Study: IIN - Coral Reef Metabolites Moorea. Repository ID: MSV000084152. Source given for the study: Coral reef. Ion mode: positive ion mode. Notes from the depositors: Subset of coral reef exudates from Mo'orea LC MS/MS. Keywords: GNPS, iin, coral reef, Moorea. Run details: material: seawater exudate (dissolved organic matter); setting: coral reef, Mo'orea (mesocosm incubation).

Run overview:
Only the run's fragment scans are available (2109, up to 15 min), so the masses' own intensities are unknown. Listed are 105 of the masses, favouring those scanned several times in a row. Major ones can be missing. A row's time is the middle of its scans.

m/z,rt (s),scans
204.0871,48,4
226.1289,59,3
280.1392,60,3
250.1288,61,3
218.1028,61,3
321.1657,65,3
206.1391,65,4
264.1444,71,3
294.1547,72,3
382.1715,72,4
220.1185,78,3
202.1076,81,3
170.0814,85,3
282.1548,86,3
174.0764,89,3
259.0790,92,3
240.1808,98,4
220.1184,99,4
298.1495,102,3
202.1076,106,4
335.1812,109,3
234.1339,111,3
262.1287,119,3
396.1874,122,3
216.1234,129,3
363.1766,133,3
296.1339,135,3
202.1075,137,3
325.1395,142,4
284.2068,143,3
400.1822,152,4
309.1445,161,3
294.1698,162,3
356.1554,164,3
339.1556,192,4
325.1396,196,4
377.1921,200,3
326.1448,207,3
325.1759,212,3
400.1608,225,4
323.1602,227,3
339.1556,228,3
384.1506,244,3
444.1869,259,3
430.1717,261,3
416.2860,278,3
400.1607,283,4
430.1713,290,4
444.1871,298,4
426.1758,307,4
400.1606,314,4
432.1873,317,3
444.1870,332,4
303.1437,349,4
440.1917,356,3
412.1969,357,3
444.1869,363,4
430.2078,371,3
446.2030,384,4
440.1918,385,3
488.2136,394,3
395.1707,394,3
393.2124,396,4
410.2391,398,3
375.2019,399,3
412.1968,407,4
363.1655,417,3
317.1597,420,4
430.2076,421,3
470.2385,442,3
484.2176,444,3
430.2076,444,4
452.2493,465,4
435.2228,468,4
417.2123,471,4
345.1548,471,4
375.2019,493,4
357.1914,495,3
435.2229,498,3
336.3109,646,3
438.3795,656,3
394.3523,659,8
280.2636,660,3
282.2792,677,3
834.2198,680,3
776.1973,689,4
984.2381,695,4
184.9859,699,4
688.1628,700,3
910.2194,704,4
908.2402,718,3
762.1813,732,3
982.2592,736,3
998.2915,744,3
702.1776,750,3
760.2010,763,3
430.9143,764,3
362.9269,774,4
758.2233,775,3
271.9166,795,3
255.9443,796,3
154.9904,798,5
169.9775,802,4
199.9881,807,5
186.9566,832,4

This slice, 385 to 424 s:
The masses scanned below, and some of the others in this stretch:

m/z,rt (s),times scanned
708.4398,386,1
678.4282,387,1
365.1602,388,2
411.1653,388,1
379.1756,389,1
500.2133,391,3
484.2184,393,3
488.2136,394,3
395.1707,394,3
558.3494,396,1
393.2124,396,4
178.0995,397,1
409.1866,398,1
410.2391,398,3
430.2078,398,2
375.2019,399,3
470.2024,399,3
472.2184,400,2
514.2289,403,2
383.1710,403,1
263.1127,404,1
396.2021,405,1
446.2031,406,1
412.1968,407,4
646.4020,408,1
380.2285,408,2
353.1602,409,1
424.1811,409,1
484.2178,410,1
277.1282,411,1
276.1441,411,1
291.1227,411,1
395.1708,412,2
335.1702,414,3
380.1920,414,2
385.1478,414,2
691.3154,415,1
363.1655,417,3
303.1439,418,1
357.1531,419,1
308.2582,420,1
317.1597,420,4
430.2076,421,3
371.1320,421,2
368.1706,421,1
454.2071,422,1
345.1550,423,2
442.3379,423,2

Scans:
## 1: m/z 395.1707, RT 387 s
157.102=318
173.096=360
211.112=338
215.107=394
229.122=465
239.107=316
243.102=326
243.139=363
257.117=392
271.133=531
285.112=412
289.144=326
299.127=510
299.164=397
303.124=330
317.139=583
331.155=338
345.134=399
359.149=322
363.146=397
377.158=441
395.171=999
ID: Composition C20H27O8+; not identified further.
Peak formulas, by exact mass:
157.102 C12H13+
173.096 C12H13O+
211.112 C15H15O+
215.107 C14H15O2+
229.122 C15H17O2+
243.102 C15H15O3+
243.139 C16H19O2+
257.117 C16H17O3+
271.133 C17H19O3+
285.112 C17H17O4+
289.144 C17H21O4+
299.127 C18H19O4+
299.164 C19H23O3+
303.124 C17H19O5+
317.139 C18H21O5+
331.155 C19H23O5+
345.134 C19H21O6+
359.149 C20H23O6+
395.171 C20H27O8+ precursor

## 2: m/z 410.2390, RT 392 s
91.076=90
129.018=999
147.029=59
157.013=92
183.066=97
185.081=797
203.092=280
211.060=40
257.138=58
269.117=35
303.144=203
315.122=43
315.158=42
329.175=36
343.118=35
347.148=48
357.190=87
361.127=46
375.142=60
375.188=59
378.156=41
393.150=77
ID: C18H36NO9+; most likely C18H32O9 as [M+NH4]+. No structure assigned. Class: Carboxylic acids and derivatives.
Peak formulas, by exact mass:
91.076 C4H11O2+
129.018 C5H5O4+
147.029 C5H7O5+
157.013 C6H5O5+
183.066 C9H11O4+
185.081 C9H13O4+
203.092 C9H15O5+
211.060 C10H11O5+

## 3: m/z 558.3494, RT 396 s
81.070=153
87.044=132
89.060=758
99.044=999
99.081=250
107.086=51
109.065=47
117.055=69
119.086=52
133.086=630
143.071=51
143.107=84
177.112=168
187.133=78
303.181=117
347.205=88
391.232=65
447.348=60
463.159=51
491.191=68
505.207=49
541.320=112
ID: C25H52NO12+; most likely C25H48O12 as [M+NH4]+. No structure assigned.
Peak formulas, by exact mass:
81.070 C6H9+
87.044 C4H7O2+
89.060 C4H9O2+
99.044 C5H7O2+
99.081 C6H11O+
107.086 C8H11+
109.065 C7H9O+
117.055 C5H9O3+
119.086 C9H11+
133.086 C6H13O3+
143.071 C7H11O3+
143.107 C8H15O2+
177.112 C8H17O4+
187.133 C10H19O3+
303.181 C15H27O6+

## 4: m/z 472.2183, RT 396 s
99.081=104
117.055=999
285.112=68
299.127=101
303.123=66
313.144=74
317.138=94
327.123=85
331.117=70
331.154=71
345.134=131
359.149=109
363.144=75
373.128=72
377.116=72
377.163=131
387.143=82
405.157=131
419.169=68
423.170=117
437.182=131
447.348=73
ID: C22H34NO10+; most likely C22H30O10 as [M+NH4]+. No structure assigned.
Peak formulas, by exact mass:
99.081 C6H11O+
117.055 C5H9O3+
313.144 C19H21O4+
327.123 C19H19O5+
331.154 C19H23O5+
345.134 C19H21O6+
359.149 C20H23O6+
363.144 C19H23O7+
373.128 C20H21O7+
387.143 C21H23O7+
437.182 C22H29O9+

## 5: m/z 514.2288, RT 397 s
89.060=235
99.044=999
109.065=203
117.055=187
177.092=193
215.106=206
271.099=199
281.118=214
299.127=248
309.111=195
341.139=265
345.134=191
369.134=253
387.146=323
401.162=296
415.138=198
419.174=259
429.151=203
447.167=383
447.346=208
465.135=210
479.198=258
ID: C24H36NO11+; most likely C24H32O11 as [M+NH4]+. No structure assigned.
Peak formulas, by exact mass:
89.060 C4H9O2+
99.044 C5H7O2+
109.065 C7H9O+
117.055 C5H9O3+
177.092 C11H13O2+
215.106 C14H15O2+
271.099 C19H13NO+•
281.118 C18H17O3+
369.134 C21H21O6+
387.146 C21H23O7+
415.138 C22H23O8+

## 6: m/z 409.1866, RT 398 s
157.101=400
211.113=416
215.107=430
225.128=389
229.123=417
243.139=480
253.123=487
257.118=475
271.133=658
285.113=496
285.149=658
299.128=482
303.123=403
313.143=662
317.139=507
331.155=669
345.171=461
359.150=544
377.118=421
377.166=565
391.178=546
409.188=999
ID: C21H29O8+; most likely C21H28O8 as [M+H]+. No structure assigned.
Peak formulas, by exact mass:
157.101 C12H13+
215.107 C14H15O2+
225.128 C16H17O+
229.123 C15H17O2+
243.139 C16H19O2+
257.118 C16H17O3+
271.133 C17H19O3+
285.149 C18H21O3+
299.128 C18H19O4+
303.123 C17H19O5+
313.143 C19H21O4+
317.139 C18H21O5+
331.155 C19H23O5+
345.171 C20H25O5+
359.150 C20H23O6+
409.188 C21H29O8+ precursor

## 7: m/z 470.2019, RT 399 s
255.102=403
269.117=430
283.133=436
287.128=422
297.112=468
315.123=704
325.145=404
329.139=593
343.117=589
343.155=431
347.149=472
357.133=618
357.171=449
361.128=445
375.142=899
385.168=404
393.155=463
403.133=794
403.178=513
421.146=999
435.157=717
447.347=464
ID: Composition C22H32NO10+; not identified further.
Peak formulas, by exact mass:
255.102 C16H15O3+
287.128 C17H19O4+
325.145 C20H21O4+
329.139 C19H21O5+
343.117 C19H19O6+
343.155 C20H23O5+
347.149 C19H23O6+
357.133 C20H21O6+
357.171 C21H25O5+
361.128 C19H21O7+
393.155 C20H25O8+

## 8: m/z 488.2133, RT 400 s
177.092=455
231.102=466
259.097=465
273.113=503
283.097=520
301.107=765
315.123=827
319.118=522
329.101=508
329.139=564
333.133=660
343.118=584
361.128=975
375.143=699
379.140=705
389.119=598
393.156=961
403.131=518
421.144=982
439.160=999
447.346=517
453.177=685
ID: Tentative composition C22H34NO11+.

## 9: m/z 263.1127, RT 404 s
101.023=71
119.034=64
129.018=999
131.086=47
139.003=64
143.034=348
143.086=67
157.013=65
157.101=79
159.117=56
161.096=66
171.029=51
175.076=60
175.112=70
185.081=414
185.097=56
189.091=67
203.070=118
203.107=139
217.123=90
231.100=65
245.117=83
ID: C11H19O7+; most likely C11H18O7 as [M+H]+. No structure assigned. Class: Carboxylic acids and derivatives.
Peak formulas, by exact mass:
101.023 C4H5O3+
119.034 C4H7O4+
129.018 C5H5O4+
131.086 C10H11+
143.034 C6H7O4+
185.081 C9H13O4+
Chance of each structure for C11H18O7 [M+H]+:
CCCCOC(=O)CC(O)(CC(=O)OC)C(=O)O (in silico), p=0.05
CCCCOC(=O)CC(O)(CC(=O)O)C(=O)OC (in silico), p=0.04
CCCOC(=O)CC(O)(CC(=O)OC)C(=O)OC, p=0.03
other, p=0.88

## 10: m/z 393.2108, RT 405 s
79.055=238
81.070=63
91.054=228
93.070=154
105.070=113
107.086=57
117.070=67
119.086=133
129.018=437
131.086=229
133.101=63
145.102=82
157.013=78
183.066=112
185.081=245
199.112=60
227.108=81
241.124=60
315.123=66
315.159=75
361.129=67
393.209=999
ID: This mass peaks at the same time as that of scan 2, and together they fit one molecule, C18H32O9, as [M+NH4]+ there and [M+H]+ here. From this scan alone: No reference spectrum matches. Formula: undetermined. By mass alone: 157.013 C6H5O5+, 145.102 C11H13+, 133.101 C10H13+, 131.086 C10H11+, 129.018 C5H5O4+, 119.086 C9H11+, 117.070 C9H9+, 107.086 C8H11+, 105.070 C8H9+, 93.070 C7H9+, 91.054 C7H7+, 81.070 C6H9+, 79.055 C6H7+. Commonly read as 91.054 (benzyl or tropylium), though other structures fit.

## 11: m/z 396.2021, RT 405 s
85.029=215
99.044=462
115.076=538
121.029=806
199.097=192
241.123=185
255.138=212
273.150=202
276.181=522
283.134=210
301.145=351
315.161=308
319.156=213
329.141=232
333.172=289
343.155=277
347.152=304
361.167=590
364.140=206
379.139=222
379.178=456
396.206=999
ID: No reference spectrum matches. Formula: undetermined. By mass alone: 115.076 C6H11O2+, 99.044 C5H7O2+, 85.029 C4H5O2+.

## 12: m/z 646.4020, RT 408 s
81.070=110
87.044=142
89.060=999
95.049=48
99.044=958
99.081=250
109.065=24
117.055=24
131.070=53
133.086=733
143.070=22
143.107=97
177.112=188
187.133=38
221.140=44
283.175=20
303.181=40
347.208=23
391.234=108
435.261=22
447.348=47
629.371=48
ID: C29H60NO14+; most likely C29H56O14 as [M+NH4]+. No structure assigned. Class: Carboxylic acids and derivatives.
Peak formulas, by exact mass:
81.070 C6H9+
87.044 C4H7O2+
89.060 C4H9O2+
95.049 C6H7O+
99.044 C5H7O2+
99.081 C6H11O+
131.070 C6H11O3+
133.086 C6H13O3+
143.107 C8H15O2+
177.112 C8H17O4+
221.140 C10H21O5+
303.181 C15H27O6+
447.348 C28H47O4+
Chance of each structure for C29H56O14 [M+NH4]+:
C#CCOCCOCCOCCOCCOCCOCCOCCOCCOCCOCCOCCOCCOCCO, p=0.21
other, p=0.79

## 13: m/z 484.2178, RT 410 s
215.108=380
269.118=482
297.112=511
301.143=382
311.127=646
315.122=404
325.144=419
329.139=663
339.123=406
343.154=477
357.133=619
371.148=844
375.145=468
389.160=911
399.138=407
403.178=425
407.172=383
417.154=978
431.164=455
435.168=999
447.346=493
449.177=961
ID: C23H34NO10+; most likely C23H30O10 as [M+NH4]+. No structure assigned.
Peak formulas, by exact mass:
215.108 C14H15O2+
301.143 C18H21O4+
325.144 C20H21O4+
339.123 C20H19O5+
343.154 C20H23O5+
357.133 C20H21O6+
375.145 C20H23O7+
389.160 C21H25O7+
417.154 C22H25O8+

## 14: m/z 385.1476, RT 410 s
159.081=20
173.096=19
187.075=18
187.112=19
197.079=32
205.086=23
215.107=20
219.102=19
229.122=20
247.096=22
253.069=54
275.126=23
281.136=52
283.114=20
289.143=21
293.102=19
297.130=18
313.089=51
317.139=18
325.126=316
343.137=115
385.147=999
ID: C16H26NaO9+; most likely C16H26O9 as [M+Na]+. No structure assigned.
Peak formulas, by exact mass:
159.081 C11H11O+
173.096 C12H13O+
187.075 C12H11O2+
187.112 C13H15O+
197.079 C8H14NaO4+
205.086 C12H13O3+
215.107 C14H15O2+
219.102 C13H15O3+
229.122 C15H17O2+
247.096 C14H15O4+
253.069 C10H14NaO6+
275.126 C14H20NaO4+
281.136 C13H22NaO5+
293.102 C15H17O6+
313.089 C12H18NaO8+
325.126 C14H22NaO7+
343.137 C14H24NaO8+
385.147 C16H26NaO9+ precursor

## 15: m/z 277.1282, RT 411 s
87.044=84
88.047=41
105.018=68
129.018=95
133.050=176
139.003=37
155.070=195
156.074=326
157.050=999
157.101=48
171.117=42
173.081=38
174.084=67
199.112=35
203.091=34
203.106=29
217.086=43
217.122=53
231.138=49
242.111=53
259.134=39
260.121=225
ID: Tentative composition C12H21O7+. Another ion of the same compound would help confirm this.
Peak formulas, by exact mass:
87.044 C4H7O2+
105.018 C3H5O4+
129.018 C5H5O4+
133.050 C5H9O4+
155.070 C8H11O3+
157.050 C7H9O4+

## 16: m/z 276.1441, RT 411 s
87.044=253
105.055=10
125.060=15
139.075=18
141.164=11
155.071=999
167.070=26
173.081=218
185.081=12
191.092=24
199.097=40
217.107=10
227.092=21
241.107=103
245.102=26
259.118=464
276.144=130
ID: Composition C12H22NO6+; not identified further.
Peak formulas, by exact mass:
87.044 C4H7O2+
155.071 C8H11O3+
173.081 C8H13O4+
241.107 C12H17O5+
259.118 C12H19O6+
276.144 C12H22NO6+ precursor

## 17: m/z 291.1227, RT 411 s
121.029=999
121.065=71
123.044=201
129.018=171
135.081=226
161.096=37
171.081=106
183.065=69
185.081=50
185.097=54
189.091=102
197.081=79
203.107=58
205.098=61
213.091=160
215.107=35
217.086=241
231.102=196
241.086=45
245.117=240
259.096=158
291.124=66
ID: Composition C16H19O5+; not identified further.
Peak formulas, by exact mass:
121.029 C7H5O2+
121.065 C8H9O+
123.044 C7H7O2+
129.018 C5H5O4+
135.081 C9H11O+
171.081 C12H11O+
183.065 C9H11O4+
185.081 C9H13O4+
185.097 C13H13O+
189.091 C12H13O2+
197.081 C10H13O4+
203.107 C13H15O2+
213.091 C14H13O2+
217.086 C13H13O3+
231.102 C14H15O3+
241.086 C15H13O3+
245.117 C15H17O3+
259.096 C15H15O4+
291.124 C16H19O5+ precursor

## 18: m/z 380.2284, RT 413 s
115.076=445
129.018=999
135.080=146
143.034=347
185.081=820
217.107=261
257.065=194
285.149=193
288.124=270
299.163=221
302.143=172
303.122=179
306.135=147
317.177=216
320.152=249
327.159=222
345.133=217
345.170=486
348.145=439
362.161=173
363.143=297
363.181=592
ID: Tentative composition C17H34NO8+. This scan alone may not settle the call. Much of the strong signal is not assigned to this ion.

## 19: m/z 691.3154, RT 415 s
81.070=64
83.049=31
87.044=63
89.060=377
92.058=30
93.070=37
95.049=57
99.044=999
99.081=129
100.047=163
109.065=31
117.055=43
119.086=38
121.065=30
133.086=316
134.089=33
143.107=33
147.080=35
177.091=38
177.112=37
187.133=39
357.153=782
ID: C30H52NaO16+; most likely C15H26O8 as [2M+Na]+. No structure assigned. Class: Carboxylic acids and derivatives. Another ion of the same compound would help confirm this.
Peak formulas, by exact mass:
81.070 C6H9+
87.044 C4H7O2+
89.060 C4H9O2+
95.049 C6H7O+
99.044 C5H7O2+
99.081 C6H11O+
117.055 C5H9O3+
133.086 C6H13O3+
357.153 C15H26NaO8+

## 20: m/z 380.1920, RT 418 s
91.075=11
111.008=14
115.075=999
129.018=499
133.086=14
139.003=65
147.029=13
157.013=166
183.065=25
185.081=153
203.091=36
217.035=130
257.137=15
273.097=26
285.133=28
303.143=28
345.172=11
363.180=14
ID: Comes out with scan 14, and together they fit one molecule, C16H26O9, as [M+Na]+ there and [M+NH4]+ here. So this ion is probably C16H30NO9+.
Peak formulas, by exact mass:
115.075 C6H11O2+
129.018 C5H5O4+
157.013 C6H5O5+
185.081 C9H13O4+

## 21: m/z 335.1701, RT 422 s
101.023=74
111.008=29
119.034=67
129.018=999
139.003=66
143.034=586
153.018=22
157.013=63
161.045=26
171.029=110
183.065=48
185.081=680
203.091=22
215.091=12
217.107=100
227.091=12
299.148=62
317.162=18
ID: Appears at about the same time as scan 19, and the two masses fit one molecule, C15H26O8, as [2M+Na]+ there and [M+H]+ here. The ion is then C15H27O8+.
Peak formulas, by exact mass:
101.023 C4H5O3+
119.034 C4H7O4+
129.018 C5H5O4+
143.034 C6H7O4+
157.013 C6H5O5+
171.029 C7H7O5+
183.065 C9H11O4+
185.081 C9H13O4+
217.107 C10H17O5+
299.148 C15H23O6+

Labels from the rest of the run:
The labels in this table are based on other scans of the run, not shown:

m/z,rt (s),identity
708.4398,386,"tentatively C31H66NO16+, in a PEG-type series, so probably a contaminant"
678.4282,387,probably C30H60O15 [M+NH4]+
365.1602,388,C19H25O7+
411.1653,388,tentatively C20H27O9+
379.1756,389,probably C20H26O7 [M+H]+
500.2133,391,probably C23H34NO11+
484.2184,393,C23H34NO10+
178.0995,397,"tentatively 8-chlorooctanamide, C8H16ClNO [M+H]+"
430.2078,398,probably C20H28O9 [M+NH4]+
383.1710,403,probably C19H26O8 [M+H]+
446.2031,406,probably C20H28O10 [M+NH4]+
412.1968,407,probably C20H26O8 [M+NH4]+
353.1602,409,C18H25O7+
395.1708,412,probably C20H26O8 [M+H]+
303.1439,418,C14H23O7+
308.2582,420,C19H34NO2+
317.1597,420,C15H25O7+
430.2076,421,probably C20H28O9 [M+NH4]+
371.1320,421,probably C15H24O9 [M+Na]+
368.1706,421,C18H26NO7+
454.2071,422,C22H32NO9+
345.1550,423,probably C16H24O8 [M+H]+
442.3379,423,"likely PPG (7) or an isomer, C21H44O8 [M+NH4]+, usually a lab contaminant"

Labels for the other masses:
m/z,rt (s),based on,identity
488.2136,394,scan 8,tentatively C22H34NO11+
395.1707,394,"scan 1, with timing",probably [M+H-H2O]+ of the molecule that gives 430.2078 (C20H28O9)
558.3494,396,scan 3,probably C25H48O12 [M+NH4]+
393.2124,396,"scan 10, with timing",probably [M+H]+ of the molecule that gives 410.2391 (C18H32O9)
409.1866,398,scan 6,probably C21H28O8 [M+H]+
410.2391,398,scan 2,probably C18H32O9 [M+NH4]+
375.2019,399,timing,probably [M+H-H2O]+ of the molecule that gives 410.2391 (C18H32O9)
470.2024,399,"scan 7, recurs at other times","C22H32NO10+ (perhaps background, or a peak's tail)"
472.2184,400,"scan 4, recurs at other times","probably C22H30O10 [M+NH4]+ (perhaps background, or a peak's tail)"
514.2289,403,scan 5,probably C24H32O11 [M+NH4]+
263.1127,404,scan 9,probably C11H18O7 [M+H]+
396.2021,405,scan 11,unknown
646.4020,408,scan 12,probably C29H56O14 [M+NH4]+
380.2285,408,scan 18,tentatively C17H34NO8+ (the spectrum may be mixed)
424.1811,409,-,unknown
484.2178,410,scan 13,probably C23H30O10 [M+NH4]+
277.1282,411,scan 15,tentatively C12H21O7+
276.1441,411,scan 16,C12H22NO6+
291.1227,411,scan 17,C16H19O5+
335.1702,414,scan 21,probably C15H26O8 [M+H]+
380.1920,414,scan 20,probably C16H26O9 [M+NH4]+
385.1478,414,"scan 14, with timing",probably [M+Na]+ of the molecule that gives 380.1920 (C16H26O9)
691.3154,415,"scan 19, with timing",probably [2M+Na]+ of the molecule that gives 335.1702 (C15H26O8)
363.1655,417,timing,probably [M+H]+ of the molecule that gives 380.1920 (C16H26O9)
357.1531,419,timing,probably [M+Na]+ of the molecule that gives 335.1702 (C15H26O8)

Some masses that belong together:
- At 398 s, 3 masses probably come from one molecule, C18H32O9: 410.2391 [M+NH4]+, 393.2124 [M+H]+ and 375.2019 [M+H-H2O]+.
- At 398 s, 2 masses probably come from one molecule, C20H28O9: 430.2078 [M+NH4]+ and 395.1707 [M+H-H2O]+.
- At 414 s, 3 masses probably come from one molecule, C15H26O8: 335.1702 [M+H]+, 357.1531 [M+Na]+ and 691.3154 [2M+Na]+.
- At 414 s, 3 masses probably come from one molecule, C16H26O9: 380.1920 [M+NH4]+, 363.1655 [M+H]+ and 385.1478 [M+Na]+.